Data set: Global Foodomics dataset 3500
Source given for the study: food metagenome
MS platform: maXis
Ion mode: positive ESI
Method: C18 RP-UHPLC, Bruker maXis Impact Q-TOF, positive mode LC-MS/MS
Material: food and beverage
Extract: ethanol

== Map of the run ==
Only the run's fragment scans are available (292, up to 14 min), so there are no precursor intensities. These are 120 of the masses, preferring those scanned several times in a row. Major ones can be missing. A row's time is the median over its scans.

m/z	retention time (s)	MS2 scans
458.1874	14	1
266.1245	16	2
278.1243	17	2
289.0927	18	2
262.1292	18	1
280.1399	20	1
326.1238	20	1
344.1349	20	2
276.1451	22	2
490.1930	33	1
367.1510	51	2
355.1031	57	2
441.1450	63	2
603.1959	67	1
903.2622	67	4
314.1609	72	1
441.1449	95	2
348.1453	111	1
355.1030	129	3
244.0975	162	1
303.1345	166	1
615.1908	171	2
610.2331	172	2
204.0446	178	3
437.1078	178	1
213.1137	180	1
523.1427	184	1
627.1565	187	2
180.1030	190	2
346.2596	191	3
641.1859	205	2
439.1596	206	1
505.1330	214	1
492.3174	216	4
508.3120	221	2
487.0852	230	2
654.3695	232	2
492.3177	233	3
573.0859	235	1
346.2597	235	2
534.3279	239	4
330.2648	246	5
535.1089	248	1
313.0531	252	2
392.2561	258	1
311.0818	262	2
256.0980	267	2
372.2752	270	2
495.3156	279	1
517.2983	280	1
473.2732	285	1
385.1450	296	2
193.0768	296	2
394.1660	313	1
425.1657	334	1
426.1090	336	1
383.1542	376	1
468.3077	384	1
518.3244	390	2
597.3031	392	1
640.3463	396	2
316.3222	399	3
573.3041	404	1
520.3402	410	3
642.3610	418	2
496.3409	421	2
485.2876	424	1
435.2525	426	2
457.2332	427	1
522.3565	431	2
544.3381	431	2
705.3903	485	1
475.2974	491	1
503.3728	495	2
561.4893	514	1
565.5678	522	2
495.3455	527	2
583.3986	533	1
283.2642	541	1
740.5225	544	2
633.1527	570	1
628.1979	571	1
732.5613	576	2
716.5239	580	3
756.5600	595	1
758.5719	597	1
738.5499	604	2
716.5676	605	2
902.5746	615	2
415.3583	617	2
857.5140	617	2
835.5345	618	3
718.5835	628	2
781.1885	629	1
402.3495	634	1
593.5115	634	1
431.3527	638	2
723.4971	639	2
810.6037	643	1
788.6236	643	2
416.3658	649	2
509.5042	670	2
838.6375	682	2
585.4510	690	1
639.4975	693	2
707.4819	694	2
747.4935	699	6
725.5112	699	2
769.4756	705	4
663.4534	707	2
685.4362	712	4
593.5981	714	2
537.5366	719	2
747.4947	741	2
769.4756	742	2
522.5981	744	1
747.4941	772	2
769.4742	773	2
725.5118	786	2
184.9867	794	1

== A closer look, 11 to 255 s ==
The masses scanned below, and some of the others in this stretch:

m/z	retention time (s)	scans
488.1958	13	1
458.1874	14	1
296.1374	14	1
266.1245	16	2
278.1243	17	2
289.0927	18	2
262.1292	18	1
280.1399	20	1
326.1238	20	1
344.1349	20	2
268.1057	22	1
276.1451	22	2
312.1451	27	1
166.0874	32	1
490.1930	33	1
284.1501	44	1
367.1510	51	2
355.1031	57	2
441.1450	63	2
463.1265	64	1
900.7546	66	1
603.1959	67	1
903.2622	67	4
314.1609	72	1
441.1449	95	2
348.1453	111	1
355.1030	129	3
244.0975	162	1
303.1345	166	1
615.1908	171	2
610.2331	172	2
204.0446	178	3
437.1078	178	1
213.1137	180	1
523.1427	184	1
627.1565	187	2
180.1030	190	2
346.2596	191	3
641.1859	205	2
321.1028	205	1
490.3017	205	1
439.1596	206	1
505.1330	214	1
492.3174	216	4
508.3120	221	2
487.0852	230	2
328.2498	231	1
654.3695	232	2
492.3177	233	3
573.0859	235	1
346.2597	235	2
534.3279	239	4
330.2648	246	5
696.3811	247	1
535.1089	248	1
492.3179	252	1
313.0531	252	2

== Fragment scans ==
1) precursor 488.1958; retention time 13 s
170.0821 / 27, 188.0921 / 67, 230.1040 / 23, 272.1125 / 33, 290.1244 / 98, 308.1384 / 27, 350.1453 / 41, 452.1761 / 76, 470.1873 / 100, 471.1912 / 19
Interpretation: Neutral losses: H2O to 470.1873, 2 H2O to 452.1761. Formula: undetermined. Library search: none.

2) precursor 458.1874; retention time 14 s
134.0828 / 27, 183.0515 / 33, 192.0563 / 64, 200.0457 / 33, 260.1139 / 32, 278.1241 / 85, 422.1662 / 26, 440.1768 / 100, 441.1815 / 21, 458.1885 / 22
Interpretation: Ion formula probably C17H32NO13+. Confidence 0.56.
Peaks: 134.0828 C5H12NO3+; 183.0515 C5H11O7+; 260.1139 C11H18NO6+; 278.1241 C11H20NO7+; 422.1662 C17H28NO11+ (2 H2O lost); 440.1768 C17H30NO12+ (H2O lost); 458.1885 C17H32NO13+ precursor

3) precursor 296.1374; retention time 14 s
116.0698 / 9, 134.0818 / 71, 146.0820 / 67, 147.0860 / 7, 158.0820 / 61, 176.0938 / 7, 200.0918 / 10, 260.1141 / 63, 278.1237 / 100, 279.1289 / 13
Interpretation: Small ions: 146.0820 C6H12NO3+, 134.0818 C5H12NO3+. Formula: undetermined. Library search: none.

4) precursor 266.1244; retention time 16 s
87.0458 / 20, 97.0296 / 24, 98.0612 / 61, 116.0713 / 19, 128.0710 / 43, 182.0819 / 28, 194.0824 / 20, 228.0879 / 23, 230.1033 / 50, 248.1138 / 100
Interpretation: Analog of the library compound (O=CC(NC(CCC(=O)O)C(=O)O)C(O)C(O)C(O)CO); mass difference -43.9898, -CO2. That gives C10H19NO7 ([M+H]+). Treat the relationship as a lead only.
Peaks: 97.0296 C5H5O2+; 98.0612 C5H8NO+; 128.0710 C6H10NO2+; 182.0819 C9H12NO3+; 194.0824 C10H12NO3+; 230.1033 C10H16NO5+ (2 H2O lost); 248.1138 C10H18NO6+ (H2O lost)

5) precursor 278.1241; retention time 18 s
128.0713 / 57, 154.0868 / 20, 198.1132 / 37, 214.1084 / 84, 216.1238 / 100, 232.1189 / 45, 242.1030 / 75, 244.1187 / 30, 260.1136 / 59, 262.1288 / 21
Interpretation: Ion formula C11H20NO7+; adduct and structure open. Confidence 1.00. Likely class: Carboxylic acids and derivatives.
Peaks: 128.0713 C6H10NO2+; 154.0868 C8H12NO2+; 198.1132 C10H16NO3+ (CH4O4 lost); 214.1084 C10H16NO4+ (CH2O2 + H2O lost); 216.1238 C10H18NO4+ (CH2O3 lost); 232.1189 C10H18NO5+ (CH2O2 lost); 242.1030 C11H16NO5+ (2 H2O lost); 260.1136 C11H18NO6+ (H2O lost)

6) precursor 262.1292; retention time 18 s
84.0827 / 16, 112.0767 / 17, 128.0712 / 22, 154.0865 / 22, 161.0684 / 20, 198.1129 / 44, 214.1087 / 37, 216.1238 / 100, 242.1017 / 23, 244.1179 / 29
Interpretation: Ion formula C11H20NO6+; adduct and structure open. Confidence 0.98. Likely class: Carboxylic acids and derivatives.
Peaks: 112.0767 C6H10NO+; 128.0712 C6H10NO2+; 154.0865 C8H12NO2+; 198.1129 C10H16NO3+ (CH2O2 + H2O lost); 214.1087 C10H16NO4+ (CH4O2 lost); 216.1238 C10H18NO4+ (CH2O2 lost); 244.1179 C11H18NO5+ (H2O lost)

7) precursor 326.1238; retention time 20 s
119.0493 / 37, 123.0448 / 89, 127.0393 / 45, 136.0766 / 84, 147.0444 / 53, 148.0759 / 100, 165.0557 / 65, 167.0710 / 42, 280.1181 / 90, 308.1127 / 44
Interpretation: [M+H-H2O]+ of C15H21NO8; probably N-Fructosyl tyrosine, O=C(O)C(Cc1ccc(O)cc1)NCC1(O)OC(CO)C(O)C1O or a near isomer. Confidence 0.70. Likely class: Carboxylic acids and derivatives.
Peaks: 119.0493 C8H7O+; 123.0448 C7H7O2+; 127.0393 C6H7O3+; 136.0766 C8H10NO+; 147.0444 C9H7O2+; 148.0759 C9H10NO+; 165.0557 C9H9O3+; 167.0710 C9H11O3+; 280.1181 C14H18NO5+ (CH2O2 lost); 308.1127 C15H18NO6+ (H2O lost)
Chance of each structure for C15H21NO8 [M+H-H2O]+: 24% N-Fructosyl tyrosine, O=C(O)C(Cc1ccc(O)cc1)NCC1(O)OC(CO)C(O)C1O; 12% N-(1-deoxy-fructopyranos-1-yl)-tyrosine betaine, O=C(O)C(Cc1ccc(O)cc1)NCC1(O)OCC(O)C(O)C1O; 8% O=C(O)C(Cc1ccc(O)cc1)NCC(=O)C(O)C(O)C(O)CO; 7% O=C(O)C(Cc1ccc(O)cc1)NC1(CO)OC(CO)C(O)C1O; 49% other

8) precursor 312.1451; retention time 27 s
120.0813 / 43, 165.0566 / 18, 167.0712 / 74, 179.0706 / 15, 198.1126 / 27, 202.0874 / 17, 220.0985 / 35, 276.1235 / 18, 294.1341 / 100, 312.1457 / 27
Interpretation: Ion C15H22NO6+, likely [M+H]+ of C15H21NO6; structure open. Confidence 0.87.
Peaks: 120.0813 C8H10N+; 165.0566 C9H9O3+; 167.0712 C9H11O3+; 179.0706 C10H11O3+; 198.1126 C10H16NO3+; 202.0874 C12H12NO2+; 220.0985 C12H14NO3+ (C3H8O3 lost); 276.1235 C15H18NO4+ (2 H2O lost); 294.1341 C15H20NO5+ (H2O lost); 312.1457 C15H22NO6+ precursor

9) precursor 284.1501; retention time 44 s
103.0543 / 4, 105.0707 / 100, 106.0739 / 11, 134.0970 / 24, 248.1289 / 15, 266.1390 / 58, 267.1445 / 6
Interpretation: Ion C14H22NO5+, likely [M+H]+ of C14H21NO5; structure open. Confidence 0.98.
Peaks: 103.0543 C8H7+; 105.0707 C8H9+; 134.0970 C9H12N+; 248.1289 C14H18NO3+ (2 H2O lost); 266.1390 C14H20NO4+ (H2O lost)
Chance of each structure for C14H21NO5 [M+H]+: 14% 3,4,5,6-tetrahydroxy-2-(2-phenylethylamino)hexanal, O=CC(NCCc1ccccc1)C(O)C(O)C(O)CO; 5% OCC1OC(O)(CNCCc2ccccc2)C(O)C1O (in silico); 5% OC1COC(O)(CNCCc2ccccc2)C(O)C1O (in silico); 3% OCC1(O)OC(CNCCc2ccccc2)C(O)C1O; 73% other

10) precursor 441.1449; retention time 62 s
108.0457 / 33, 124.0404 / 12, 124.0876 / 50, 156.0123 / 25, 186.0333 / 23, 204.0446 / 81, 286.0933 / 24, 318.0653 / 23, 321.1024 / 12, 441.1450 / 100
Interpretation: Likely Cc1cc(C)nc(NS(=O)(=O)c2ccc(NC3OC(CO)C(O)C(O)C3O)cc2)n1 (C18H24N4O7S, [M+H]+). Confidence 0.75. Likely class: Benzene and substituted derivatives.
Peaks: 108.0457 C6H6NO+; 124.0404 C6H6NO2+; 124.0876 C6H10N3+; 156.0123 C6H6NO2S+; 186.0333 C6H8N3O2S+; 318.0653 C12H16NO7S+; 441.1450 C18H25N4O7S+ precursor
Chance of each structure for C18H24N4O7S [M+H]+: 75% Cc1cc(C)nc(NS(=O)(=O)c2ccc(NC3OC(CO)C(O)C(O)C3O)cc2)n1; 25% other

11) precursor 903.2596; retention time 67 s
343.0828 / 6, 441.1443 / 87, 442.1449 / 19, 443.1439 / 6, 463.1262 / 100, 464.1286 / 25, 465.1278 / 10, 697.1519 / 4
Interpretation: Elutes with scan 10, and together they fit one molecule, C18H24N4O7S, as [M+H]+ there and [2M+Na]+ here. That would make the ion C36H48N8NaO14S2+.

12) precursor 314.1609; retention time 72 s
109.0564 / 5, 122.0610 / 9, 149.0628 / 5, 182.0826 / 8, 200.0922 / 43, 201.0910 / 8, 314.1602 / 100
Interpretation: Ion formula probably C15H24NO6+. This scan alone may not settle the call. Confidence 0.75.
Peaks: 122.0610 C7H8NO+; 182.0826 C9H12NO3+; 200.0922 C9H14NO4+; 201.0910 C13H13O2+; 314.1602 C15H24NO6+ precursor

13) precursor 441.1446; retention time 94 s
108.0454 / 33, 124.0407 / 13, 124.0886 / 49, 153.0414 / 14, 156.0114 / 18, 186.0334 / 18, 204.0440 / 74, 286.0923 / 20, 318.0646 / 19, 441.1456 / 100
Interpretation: Likely Cc1cc(C)nc(NS(=O)(=O)c2ccc(NC3OC(CO)C(O)C(O)C3O)cc2)n1 (C18H24N4O7S, [M+H]+). Confidence 0.75. Likely class: Benzene and substituted derivatives.
Peaks: 108.0454 C6H6NO+; 124.0407 C6H6NO2+; 124.0886 C6H10N3+; 186.0334 C6H8N3O2S+; 204.0440 C6H10N3O3S+; 441.1456 C18H25N4O7S+ precursor
Chance of each structure for C18H24N4O7S [M+H]+: 75% Cc1cc(C)nc(NS(=O)(=O)c2ccc(NC3OC(CO)C(O)C(O)C3O)cc2)n1; 25% other

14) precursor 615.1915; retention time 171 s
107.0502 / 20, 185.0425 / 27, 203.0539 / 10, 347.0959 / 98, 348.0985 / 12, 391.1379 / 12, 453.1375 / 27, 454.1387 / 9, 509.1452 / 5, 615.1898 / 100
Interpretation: Neutral losses: C6H10O5 to 453.1375. Formula: undetermined. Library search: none. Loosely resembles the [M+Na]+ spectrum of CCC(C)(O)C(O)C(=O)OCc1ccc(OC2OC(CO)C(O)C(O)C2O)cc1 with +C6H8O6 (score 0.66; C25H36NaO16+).

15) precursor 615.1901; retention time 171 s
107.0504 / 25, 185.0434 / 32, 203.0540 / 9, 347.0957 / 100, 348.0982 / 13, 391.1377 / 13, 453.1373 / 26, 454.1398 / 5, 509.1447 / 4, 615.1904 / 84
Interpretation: Neutral losses: C6H10O5 to 453.1373. Small ions: 107.0504 C7H7O+. Formula: undetermined. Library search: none. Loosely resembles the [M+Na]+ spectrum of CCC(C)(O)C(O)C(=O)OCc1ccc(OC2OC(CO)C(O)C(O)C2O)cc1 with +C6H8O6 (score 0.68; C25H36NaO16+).

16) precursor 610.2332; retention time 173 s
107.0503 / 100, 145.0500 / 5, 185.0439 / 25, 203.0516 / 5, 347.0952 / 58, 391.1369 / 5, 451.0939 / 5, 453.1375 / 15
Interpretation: Small ions: 107.0503 C7H7O+. Candidate ion formulas, none certain: C23H41NNaO16+, score 0.17. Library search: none.

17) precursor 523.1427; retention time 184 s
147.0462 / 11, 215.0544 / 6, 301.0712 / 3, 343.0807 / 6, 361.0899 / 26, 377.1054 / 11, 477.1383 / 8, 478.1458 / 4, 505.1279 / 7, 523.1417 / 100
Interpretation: Ion C22H28NaO13+, likely [M+Na]+ of C22H28O13; structure open. Confidence 0.74.
Peaks: 147.0462 C9H7O2+; 215.0544 C7H12NaO6+; 343.0807 C16H16NaO7+; 361.0899 C16H18NaO8+; 377.1054 C13H22NaO11+; 477.1383 C21H26NaO11+ (CH2O2 lost); 478.1458 C21H27NaO11+•; 523.1417 C22H28NaO13+ precursor

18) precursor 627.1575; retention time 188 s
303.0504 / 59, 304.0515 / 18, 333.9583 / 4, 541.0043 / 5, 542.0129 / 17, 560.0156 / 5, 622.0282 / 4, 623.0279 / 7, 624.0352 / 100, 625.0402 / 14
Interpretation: Ion formula probably C27H31O17+. Much of the strong signal is not assigned to this ion.

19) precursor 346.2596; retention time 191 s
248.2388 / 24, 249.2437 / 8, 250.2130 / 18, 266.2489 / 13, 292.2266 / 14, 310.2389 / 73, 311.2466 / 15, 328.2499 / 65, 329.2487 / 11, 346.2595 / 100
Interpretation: Ion C18H36NO5+, likely [M+H]+ of C18H35NO5; structure open. Confidence 0.97.
Peaks: 248.2388 C17H30N+; 266.2489 C17H32NO+ (CH4O4 lost); 310.2389 C18H32NO3+ (2 H2O lost); 328.2499 C18H34NO4+ (H2O lost); 346.2595 C18H36NO5+ precursor
Chance of each structure for C18H35NO5 [M+H]+: 37% CC1NC(CCC(O)CCCCCCC(O)CC(=O)O)CCC1O; 63% other

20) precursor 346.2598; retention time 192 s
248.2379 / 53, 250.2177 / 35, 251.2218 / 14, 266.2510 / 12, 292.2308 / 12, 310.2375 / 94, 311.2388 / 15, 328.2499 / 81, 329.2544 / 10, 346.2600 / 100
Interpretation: Ion C18H36NO5+, likely [M+H]+ of C18H35NO5; structure open. Confidence 0.98. Likely class: Fatty Acyls.
Peaks: 248.2379 C17H30N+; 250.2177 C16H28NO+; 266.2510 C17H32NO+ (CH4O4 lost); 292.2308 C18H30NO2+ (3 H2O lost); 310.2375 C18H32NO3+ (2 H2O lost); 328.2499 C18H34NO4+ (H2O lost); 346.2600 C18H36NO5+ precursor
Chance of each structure for C18H35NO5 [M+H]+: 37% CC1NC(CCC(O)CCCCCCC(O)CC(=O)O)CCC1O; 6% CC1NC(CCCC(O)CCCCCC(O)CC(=O)O)CCC1O (in silico); 57% other

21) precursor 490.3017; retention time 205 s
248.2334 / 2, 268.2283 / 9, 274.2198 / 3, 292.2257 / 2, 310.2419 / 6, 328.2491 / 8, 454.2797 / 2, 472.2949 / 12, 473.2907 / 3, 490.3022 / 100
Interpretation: Ion formula probably C24H44NO9+. Confidence 0.67.
Peaks: 268.2283 C16H30NO2+; 310.2419 C18H32NO3+; 328.2491 C18H34NO4+; 454.2797 C24H40NO7+ (2 H2O lost); 472.2949 C24H42NO8+ (H2O lost); 490.3022 C24H44NO9+ precursor

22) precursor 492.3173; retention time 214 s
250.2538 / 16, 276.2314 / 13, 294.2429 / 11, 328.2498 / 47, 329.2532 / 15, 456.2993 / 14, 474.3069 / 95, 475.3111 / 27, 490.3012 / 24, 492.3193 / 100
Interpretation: Neutral losses: H2O to 474.3069, 2 H2O to 456.2993. Candidate ion formulas, none certain: C24H46NO9+, score 0.83; C28H46NO4S+, score 0.16. The first would be C24H45NO9 as [M+H]+. Assuming C24H46NO9+: assigned ions: 474.3069 C24H44NO8+, 456.2993 C24H42NO7+, 328.2498 C18H34NO4+, 294.2429 C18H32NO2+, 250.2538 C17H32N+. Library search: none.

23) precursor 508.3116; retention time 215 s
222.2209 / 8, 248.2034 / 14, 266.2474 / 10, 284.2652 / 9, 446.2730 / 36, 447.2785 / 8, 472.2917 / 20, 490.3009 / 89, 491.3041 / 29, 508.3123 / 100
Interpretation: Neutral losses: H2O to 490.3009, 2 H2O to 472.2917. Formula: undetermined. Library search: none.

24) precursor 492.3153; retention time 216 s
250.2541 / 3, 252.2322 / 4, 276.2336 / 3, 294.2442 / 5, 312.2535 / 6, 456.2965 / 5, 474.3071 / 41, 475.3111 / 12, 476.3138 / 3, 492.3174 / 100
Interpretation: Neutral losses: H2O to 474.3071, 2 H2O to 456.2965. Candidate ion formulas, none certain: C28H46NO4S+, score 0.86. Assuming C28H46NO4S+: peaks explained: 474.3071 C28H44NO3S+, 456.2965 C28H42NO2S+, 312.2535 C18H34NO3+, 294.2442 C18H32NO2+, 276.2336 C18H30NO+, 252.2322 C16H30NO+, 250.2541 C17H32N+. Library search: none.

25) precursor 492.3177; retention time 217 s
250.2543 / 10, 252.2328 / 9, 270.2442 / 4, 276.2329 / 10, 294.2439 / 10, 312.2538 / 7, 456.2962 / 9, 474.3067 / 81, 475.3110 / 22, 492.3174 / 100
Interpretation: Neutral losses: H2O to 474.3067, 2 H2O to 456.2962. Formula: undetermined. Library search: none.

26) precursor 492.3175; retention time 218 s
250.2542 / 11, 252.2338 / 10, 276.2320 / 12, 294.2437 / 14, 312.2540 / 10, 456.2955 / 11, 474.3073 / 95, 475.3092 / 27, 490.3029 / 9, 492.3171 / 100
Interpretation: Neutral losses: H2O to 474.3073, C6H12O6 to 312.2540. Formula: undetermined. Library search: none.

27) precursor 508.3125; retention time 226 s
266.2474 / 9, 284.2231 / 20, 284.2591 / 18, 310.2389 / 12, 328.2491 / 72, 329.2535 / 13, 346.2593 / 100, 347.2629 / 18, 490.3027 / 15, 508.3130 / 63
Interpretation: Ion C24H46NO10+, likely [M+H]+ of C24H45NO10; structure open. Confidence 0.92. Likely class: Fatty Acyls.
Peaks: 284.2231 C16H30NO3+; 284.2591 C17H34NO2+; 310.2389 C18H32NO3+; 328.2491 C18H34NO4+; 346.2593 C18H36NO5+; 490.3027 C24H44NO9+ (H2O lost); 508.3130 C24H46NO10+ precursor
Chance of each structure for C24H45NO10 [M+H]+: 20% Broussonetine A, O=C(CCCO)CCCCCCCCCC1NC(CO)C(O)C1OC1OC(CO)C(O)C(O)C1O; 3% Broussonetine B, O=C(CCCCO)CCCCCCCCC1NC(CO)C(O)C1OC1OC(CO)C(O)C(O)C1O; 77% other

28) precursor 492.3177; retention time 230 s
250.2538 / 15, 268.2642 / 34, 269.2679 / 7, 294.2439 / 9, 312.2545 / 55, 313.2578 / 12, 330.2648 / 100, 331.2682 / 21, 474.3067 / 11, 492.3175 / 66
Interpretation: Ion formula probably C24H46NO9+. Confidence 0.68. Likely class: Fatty Acyls.
Peaks: 250.2538 C17H32N+; 268.2642 C17H34NO+; 294.2439 C18H32NO2+; 312.2545 C18H34NO3+; 330.2648 C18H36NO4+; 474.3067 C24H44NO8+ (H2O lost); 492.3175 C24H46NO9+ precursor

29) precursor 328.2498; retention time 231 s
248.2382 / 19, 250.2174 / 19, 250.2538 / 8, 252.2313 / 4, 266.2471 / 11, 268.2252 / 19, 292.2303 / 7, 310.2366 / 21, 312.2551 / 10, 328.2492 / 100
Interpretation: Ion formula probably C18H34NO4+.

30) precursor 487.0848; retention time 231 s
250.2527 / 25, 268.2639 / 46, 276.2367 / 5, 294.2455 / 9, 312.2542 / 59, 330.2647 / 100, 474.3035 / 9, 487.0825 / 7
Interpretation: Ion formula C21H20NaO12+; adduct and structure open. This scan alone may not settle the call. Much of the strong signal is not assigned to this ion.

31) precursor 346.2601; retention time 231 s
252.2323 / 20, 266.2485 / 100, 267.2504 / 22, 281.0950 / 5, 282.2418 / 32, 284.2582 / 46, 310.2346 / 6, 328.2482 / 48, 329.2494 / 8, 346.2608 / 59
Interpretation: Ion formula probably C18H36NO5+. Confidence 0.81.
Peaks: 252.2323 C16H30NO+ (C2H6O4 lost); 266.2485 C17H32NO+ (CH4O4 lost); 284.2582 C17H34NO2+ (CH2O3 lost); 328.2482 C18H34NO4+ (H2O lost); 346.2608 C18H36NO5+ precursor
Chance of each structure for C18H35NO5 [M+H]+: 10% 2-[3-(dodecylamino)-2-hydroxypropyl]propanedioic acid, CCCCCCCCCCCCNCC(O)CC(C(=O)O)C(=O)O; 10% Broussonetine C, O=C(CCCO)CCCCCCCCCC1NC(CO)C(O)C1O; 80% other

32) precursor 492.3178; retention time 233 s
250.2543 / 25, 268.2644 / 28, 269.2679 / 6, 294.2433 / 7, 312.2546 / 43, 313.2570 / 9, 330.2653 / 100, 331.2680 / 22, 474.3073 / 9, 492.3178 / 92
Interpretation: Ion C24H46NO9+, likely [M+H]+ of C24H45NO9; structure open. Confidence 0.78. Likely class: Fatty Acyls.
Peaks: 250.2543 C17H32N+; 268.2644 C17H34NO+; 294.2433 C18H32NO2+; 312.2546 C18H34NO3+; 330.2653 C18H36NO4+; 474.3073 C24H44NO8+ (H2O lost); 492.3178 C24H46NO9+ precursor

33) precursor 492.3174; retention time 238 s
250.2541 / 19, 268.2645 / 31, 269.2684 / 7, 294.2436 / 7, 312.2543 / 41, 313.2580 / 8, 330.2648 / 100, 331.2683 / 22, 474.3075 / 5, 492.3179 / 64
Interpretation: Ion C24H46NO9+, likely [M+H]+ of C24H45NO9; structure open. Confidence 0.78. Likely class: Fatty Acyls.
Peaks: 250.2541 C17H32N+; 268.2645 C17H34NO+; 294.2436 C18H32NO2+; 312.2543 C18H34NO3+; 330.2648 C18H36NO4+; 474.3075 C24H44NO8+ (H2O lost); 492.3179 C24H46NO9+ precursor

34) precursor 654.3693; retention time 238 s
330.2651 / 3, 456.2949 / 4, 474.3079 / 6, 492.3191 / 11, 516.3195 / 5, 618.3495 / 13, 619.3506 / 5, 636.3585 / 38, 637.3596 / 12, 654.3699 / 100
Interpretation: Neutral losses: H2O to 636.3585, 2 H2O to 618.3495, C6H10O5 to 492.3191, C6H12O6 to 474.3079. Formula: undetermined. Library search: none.

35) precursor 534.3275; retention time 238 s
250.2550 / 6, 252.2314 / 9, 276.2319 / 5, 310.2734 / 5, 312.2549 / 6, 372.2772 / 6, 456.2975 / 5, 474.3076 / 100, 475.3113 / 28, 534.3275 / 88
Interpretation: Ion formula probably C25H45N5NaO6+. This ion alone may not settle the call. Confidence 0.51.
Peaks: 250.2550 C17H32N+; 252.2314 C14H31NNaO+; 310.2734 C17H37NNaO2+; 474.3076 C23H41N5NaO4+ (C2H4O2 lost); 534.3275 C25H45N5NaO6+ precursor

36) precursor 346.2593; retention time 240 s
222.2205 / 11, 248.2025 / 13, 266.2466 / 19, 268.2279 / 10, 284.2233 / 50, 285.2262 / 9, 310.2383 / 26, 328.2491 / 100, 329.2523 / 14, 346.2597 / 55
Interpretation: Ion C18H36NO5+, likely [M+H]+ of C18H35NO5; structure open. Confidence 0.93.
Peaks: 248.2025 C16H26NO+; 268.2279 C16H30NO2+ (C2H6O3 lost); 284.2233 C16H30NO3+ (C2H6O2 lost); 310.2383 C18H32NO3+ (2 H2O lost); 328.2491 C18H34NO4+ (H2O lost); 346.2597 C18H36NO5+ precursor
Chance of each structure for C18H35NO5 [M+H]+: 8% Broussonetine C, O=C(CCCO)CCCCCCCCCC1NC(CO)C(O)C1O; 4% CC1NC(CCC(O)CCCCCCC(O)CC(=O)O)CCC1O; 88% other

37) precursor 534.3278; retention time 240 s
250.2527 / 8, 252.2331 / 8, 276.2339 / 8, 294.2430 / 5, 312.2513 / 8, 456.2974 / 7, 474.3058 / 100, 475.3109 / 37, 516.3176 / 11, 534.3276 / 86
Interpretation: Ion formula probably C25H45N5NaO6+. This ion alone may not settle the call. Confidence 0.50.
Peaks: 276.2339 C18H30NO+; 474.3058 C23H41N5NaO4+ (C2H4O2 lost); 516.3176 C25H43N5NaO5+ (H2O lost); 534.3276 C25H45N5NaO6+ precursor

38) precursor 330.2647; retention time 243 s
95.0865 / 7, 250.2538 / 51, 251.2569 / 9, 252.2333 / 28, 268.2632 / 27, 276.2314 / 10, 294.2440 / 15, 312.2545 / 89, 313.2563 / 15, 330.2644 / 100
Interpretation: Ion C18H36NO4+, likely [M+H]+ of C18H35NO4; structure open. Confidence 0.98.
Peaks: 95.0865 C7H11+; 250.2538 C17H32N+ (CH4O4 lost); 252.2333 C16H30NO+ (C2H6O3 lost); 294.2440 C18H32NO2+ (2 H2O lost); 312.2545 C18H34NO3+ (H2O lost); 330.2644 C18H36NO4+ precursor
Chance of each structure for C18H35NO4 [M+H]+: 17% CC1NC(CCCCCCCCCC(O)CC(=O)O)CCC1O; 3% CC(O)C1CCC(CCCCCCCCCC(O)CC(=O)O)N1; 80% other

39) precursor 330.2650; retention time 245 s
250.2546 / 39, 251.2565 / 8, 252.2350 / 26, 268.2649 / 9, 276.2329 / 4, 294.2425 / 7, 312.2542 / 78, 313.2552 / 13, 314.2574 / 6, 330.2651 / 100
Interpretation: Ion C18H36NO4+, likely [M+H]+ of C18H35NO4; structure open. Confidence 0.98.
Peaks: 250.2546 C17H32N+ (CH4O4 lost); 252.2350 C16H30NO+ (C2H6O3 lost); 268.2649 C17H34NO+ (CH2O3 lost); 276.2329 C18H30NO+ (3 H2O lost); 312.2542 C18H34NO3+ (H2O lost); 330.2651 C18H36NO4+ precursor
Chance of each structure for C18H35NO4 [M+H]+: 18% CC1NC(CCCCCCCCCC(O)CC(=O)O)CCC1O; 3% CC(O)C1CCC(CCCCCCCCCC(O)CC(=O)O)N1; 79% other

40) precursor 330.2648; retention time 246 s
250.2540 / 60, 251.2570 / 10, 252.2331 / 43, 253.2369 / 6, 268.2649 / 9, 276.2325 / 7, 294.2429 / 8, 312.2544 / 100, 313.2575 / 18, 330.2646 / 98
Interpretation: Ion C18H36NO4+, likely [M+H]+ of C18H35NO4; structure open. Confidence 0.99.
Peaks: 250.2540 C17H32N+ (CH4O4 lost); 252.2331 C16H30NO+ (C2H6O3 lost); 268.2649 C17H34NO+ (CH2O3 lost); 276.2325 C18H30NO+ (3 H2O lost); 294.2429 C18H32NO2+ (2 H2O lost); 312.2544 C18H34NO3+ (H2O lost); 330.2646 C18H36NO4+ precursor
Chance of each structure for C18H35NO4 [M+H]+: 18% CC1NC(CCCCCCCCCC(O)CC(=O)O)CCC1O; 3% CC(O)C1CCC(CCCCCCCCCC(O)CC(=O)O)N1; 79% other

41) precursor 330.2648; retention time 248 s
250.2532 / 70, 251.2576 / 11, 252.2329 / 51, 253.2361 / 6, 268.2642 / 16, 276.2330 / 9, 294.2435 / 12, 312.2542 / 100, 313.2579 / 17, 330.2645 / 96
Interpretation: Ion formula C18H36NO4+; adduct and structure open. Confidence 1.00.
Peaks: 250.2532 C17H32N+ (CH4O4 lost); 252.2329 C16H30NO+ (C2H6O3 lost); 268.2642 C17H34NO+ (CH2O3 lost); 276.2330 C18H30NO+ (3 H2O lost); 294.2435 C18H32NO2+ (2 H2O lost); 312.2542 C18H34NO3+ (H2O lost); 330.2645 C18H36NO4+ precursor

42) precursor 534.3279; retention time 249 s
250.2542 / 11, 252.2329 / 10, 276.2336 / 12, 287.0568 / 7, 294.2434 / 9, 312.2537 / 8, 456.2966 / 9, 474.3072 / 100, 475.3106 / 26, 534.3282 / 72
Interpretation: Ion C25H45N5NaO6+, likely [M+Na]+ of C25H45N5O6; structure open. This ion alone may not settle the call. Confidence 0.79.
Peaks: 250.2542 C17H32N+; 456.2966 C23H39N5NaO3+ (C2H6O3 lost); 474.3072 C23H41N5NaO4+ (C2H4O2 lost); 534.3282 C25H45N5NaO6+ precursor

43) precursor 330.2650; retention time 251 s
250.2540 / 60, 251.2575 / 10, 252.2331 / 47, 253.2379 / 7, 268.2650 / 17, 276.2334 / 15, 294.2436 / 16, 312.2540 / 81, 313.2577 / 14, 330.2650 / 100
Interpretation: Ion formula C18H36NO4+; adduct and structure open. Confidence 1.00.
Peaks: 250.2540 C17H32N+ (CH4O4 lost); 252.2331 C16H30NO+ (C2H6O3 lost); 268.2650 C17H34NO+ (CH2O3 lost); 276.2334 C18H30NO+ (3 H2O lost); 294.2436 C18H32NO2+ (2 H2O lost); 312.2540 C18H34NO3+ (H2O lost); 330.2650 C18H36NO4+ precursor

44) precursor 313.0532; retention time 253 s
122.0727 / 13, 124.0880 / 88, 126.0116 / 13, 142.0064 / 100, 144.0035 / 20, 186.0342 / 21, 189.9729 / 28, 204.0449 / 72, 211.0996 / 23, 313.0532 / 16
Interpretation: [M+H]+ of C12H13ClN4O2S; best candidate, uncertain: Cc1cc(C)nc(NS(=O)(=O)c2ccc(N)c(Cl)c2)n1. Confidence 0.65. Likely class: Benzene and substituted derivatives.
Peaks: 122.0727 C6H8N3+; 124.0880 C6H10N3+; 126.0116 C6H5ClN+; 142.0064 C6H5ClNO+; 189.9729 C6H5ClNO2S+; 204.0449 C11H9ClN2+•; 211.0996 C12H11N4+; 313.0532 C12H14ClN4O2S+ precursor
Chance of each structure for C12H13ClN4O2S [M+H]+: 65% Cc1cc(C)nc(NS(=O)(=O)c2ccc(N)c(Cl)c2)n1; 5% Cc1cc(C)nc(NS(=O)(=O)c2ccc(N)cc2Cl)n1; 30% other

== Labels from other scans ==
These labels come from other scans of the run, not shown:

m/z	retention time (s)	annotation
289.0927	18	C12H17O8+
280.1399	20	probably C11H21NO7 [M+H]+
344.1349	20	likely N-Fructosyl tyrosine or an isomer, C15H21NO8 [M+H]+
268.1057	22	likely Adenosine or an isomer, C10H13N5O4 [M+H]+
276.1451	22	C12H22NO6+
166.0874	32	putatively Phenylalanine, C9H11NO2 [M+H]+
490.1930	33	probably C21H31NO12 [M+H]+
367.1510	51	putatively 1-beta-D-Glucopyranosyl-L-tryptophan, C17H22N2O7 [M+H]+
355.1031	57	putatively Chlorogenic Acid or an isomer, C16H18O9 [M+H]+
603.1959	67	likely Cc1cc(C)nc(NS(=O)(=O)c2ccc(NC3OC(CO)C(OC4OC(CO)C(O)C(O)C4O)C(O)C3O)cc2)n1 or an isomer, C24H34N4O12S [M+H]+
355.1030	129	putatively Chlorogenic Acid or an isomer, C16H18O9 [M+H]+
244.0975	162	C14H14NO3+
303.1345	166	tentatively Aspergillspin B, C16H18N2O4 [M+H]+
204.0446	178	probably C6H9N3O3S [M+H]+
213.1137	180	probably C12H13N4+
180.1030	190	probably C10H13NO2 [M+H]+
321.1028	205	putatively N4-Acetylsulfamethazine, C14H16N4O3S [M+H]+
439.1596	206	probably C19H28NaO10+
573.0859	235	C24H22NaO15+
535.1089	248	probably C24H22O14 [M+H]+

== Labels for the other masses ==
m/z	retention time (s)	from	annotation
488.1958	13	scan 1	not assigned
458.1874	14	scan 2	tentatively C17H32NO13+
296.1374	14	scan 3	not assigned
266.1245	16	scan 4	probably C10H19NO7 [M+H]+
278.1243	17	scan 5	C11H20NO7+
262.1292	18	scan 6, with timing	probably [M+H-H2O]+ of the molecule that gives 280.1399 (C11H21NO7)
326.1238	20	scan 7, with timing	probably [M+H-H2O]+ of the molecule that gives 344.1349 (likely N-Fructosyl tyrosine or an isomer)
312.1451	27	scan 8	probably C15H21NO6 [M+H]+
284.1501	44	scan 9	probably C14H21NO5 [M+H]+
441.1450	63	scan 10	likely Cc1cc(C)nc(NS(=O)(=O)c2ccc(NC3OC(CO)C(O)C(O)C3O)cc2)n1, C18H24N4O7S [M+H]+
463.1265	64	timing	probably [M+Na]+ of the molecule that gives 441.1450 (C18H24N4O7S)
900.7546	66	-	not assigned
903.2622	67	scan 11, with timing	probably [2M+Na]+ of the molecule that gives 441.1450 (C18H24N4O7S)
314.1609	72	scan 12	tentatively C15H24NO6+
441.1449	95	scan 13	likely Cc1cc(C)nc(NS(=O)(=O)c2ccc(NC3OC(CO)C(O)C(O)C3O)cc2)n1, C18H24N4O7S [M+H]+
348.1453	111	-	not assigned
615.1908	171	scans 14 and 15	not assigned
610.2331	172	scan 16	not assigned
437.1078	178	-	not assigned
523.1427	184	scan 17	probably C22H28O13 [M+Na]+
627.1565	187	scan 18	tentatively C27H31O17+ (the spectrum may be mixed)
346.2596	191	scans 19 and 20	probably C18H35NO5 [M+H]+
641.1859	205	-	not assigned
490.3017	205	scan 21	tentatively C24H44NO9+
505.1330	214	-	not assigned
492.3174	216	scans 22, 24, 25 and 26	not assigned
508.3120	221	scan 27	probably C24H45NO10 [M+H]+
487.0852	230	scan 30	probably C21H20NaO12+ (the spectrum may be mixed)
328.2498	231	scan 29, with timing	probably [M+H-H2O]+ of the molecule that gives 346.2597 (C18H35NO5)
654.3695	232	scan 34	not assigned
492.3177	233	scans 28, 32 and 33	probably C24H45NO9 [M+H]+
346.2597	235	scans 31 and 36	probably C18H35NO5 [M+H]+
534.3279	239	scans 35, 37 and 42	probably C25H45N5O6 [M+Na]+
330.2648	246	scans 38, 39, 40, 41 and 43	probably C18H35NO4 [M+H]+
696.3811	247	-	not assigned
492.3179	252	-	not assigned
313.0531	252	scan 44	tentatively Cc1cc(C)nc(NS(=O)(=O)c2ccc(N)c(Cl)c2)n1, C12H13ClN4O2S [M+H]+, often an added standard

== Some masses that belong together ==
- At 20 s, 2 masses probably come from one molecule, C11H21NO7: 280.1399 [M+H]+ and 262.1292 [M+H-H2O]+.
- At 20 s, 2 masses probably come from one molecule, likely N-Fructosyl tyrosine or an isomer (C15H21NO8): 344.1349 [M+H]+ and 326.1238 [M+H-H2O]+.
- At 63 s, 3 masses probably come from one molecule, likely Cc1cc(C)nc(NS(=O)(=O)c2ccc(NC3OC(CO)C(O)C(O)C3O)cc2)n1 (C18H24N4O7S): 441.1450 [M+H]+, 463.1265 [M+Na]+ and 903.2622 [2M+Na]+.
- At 235 s, 2 masses probably come from one molecule, C18H35NO5: 346.2597 [M+H]+ and 328.2498 [M+H-H2O]+.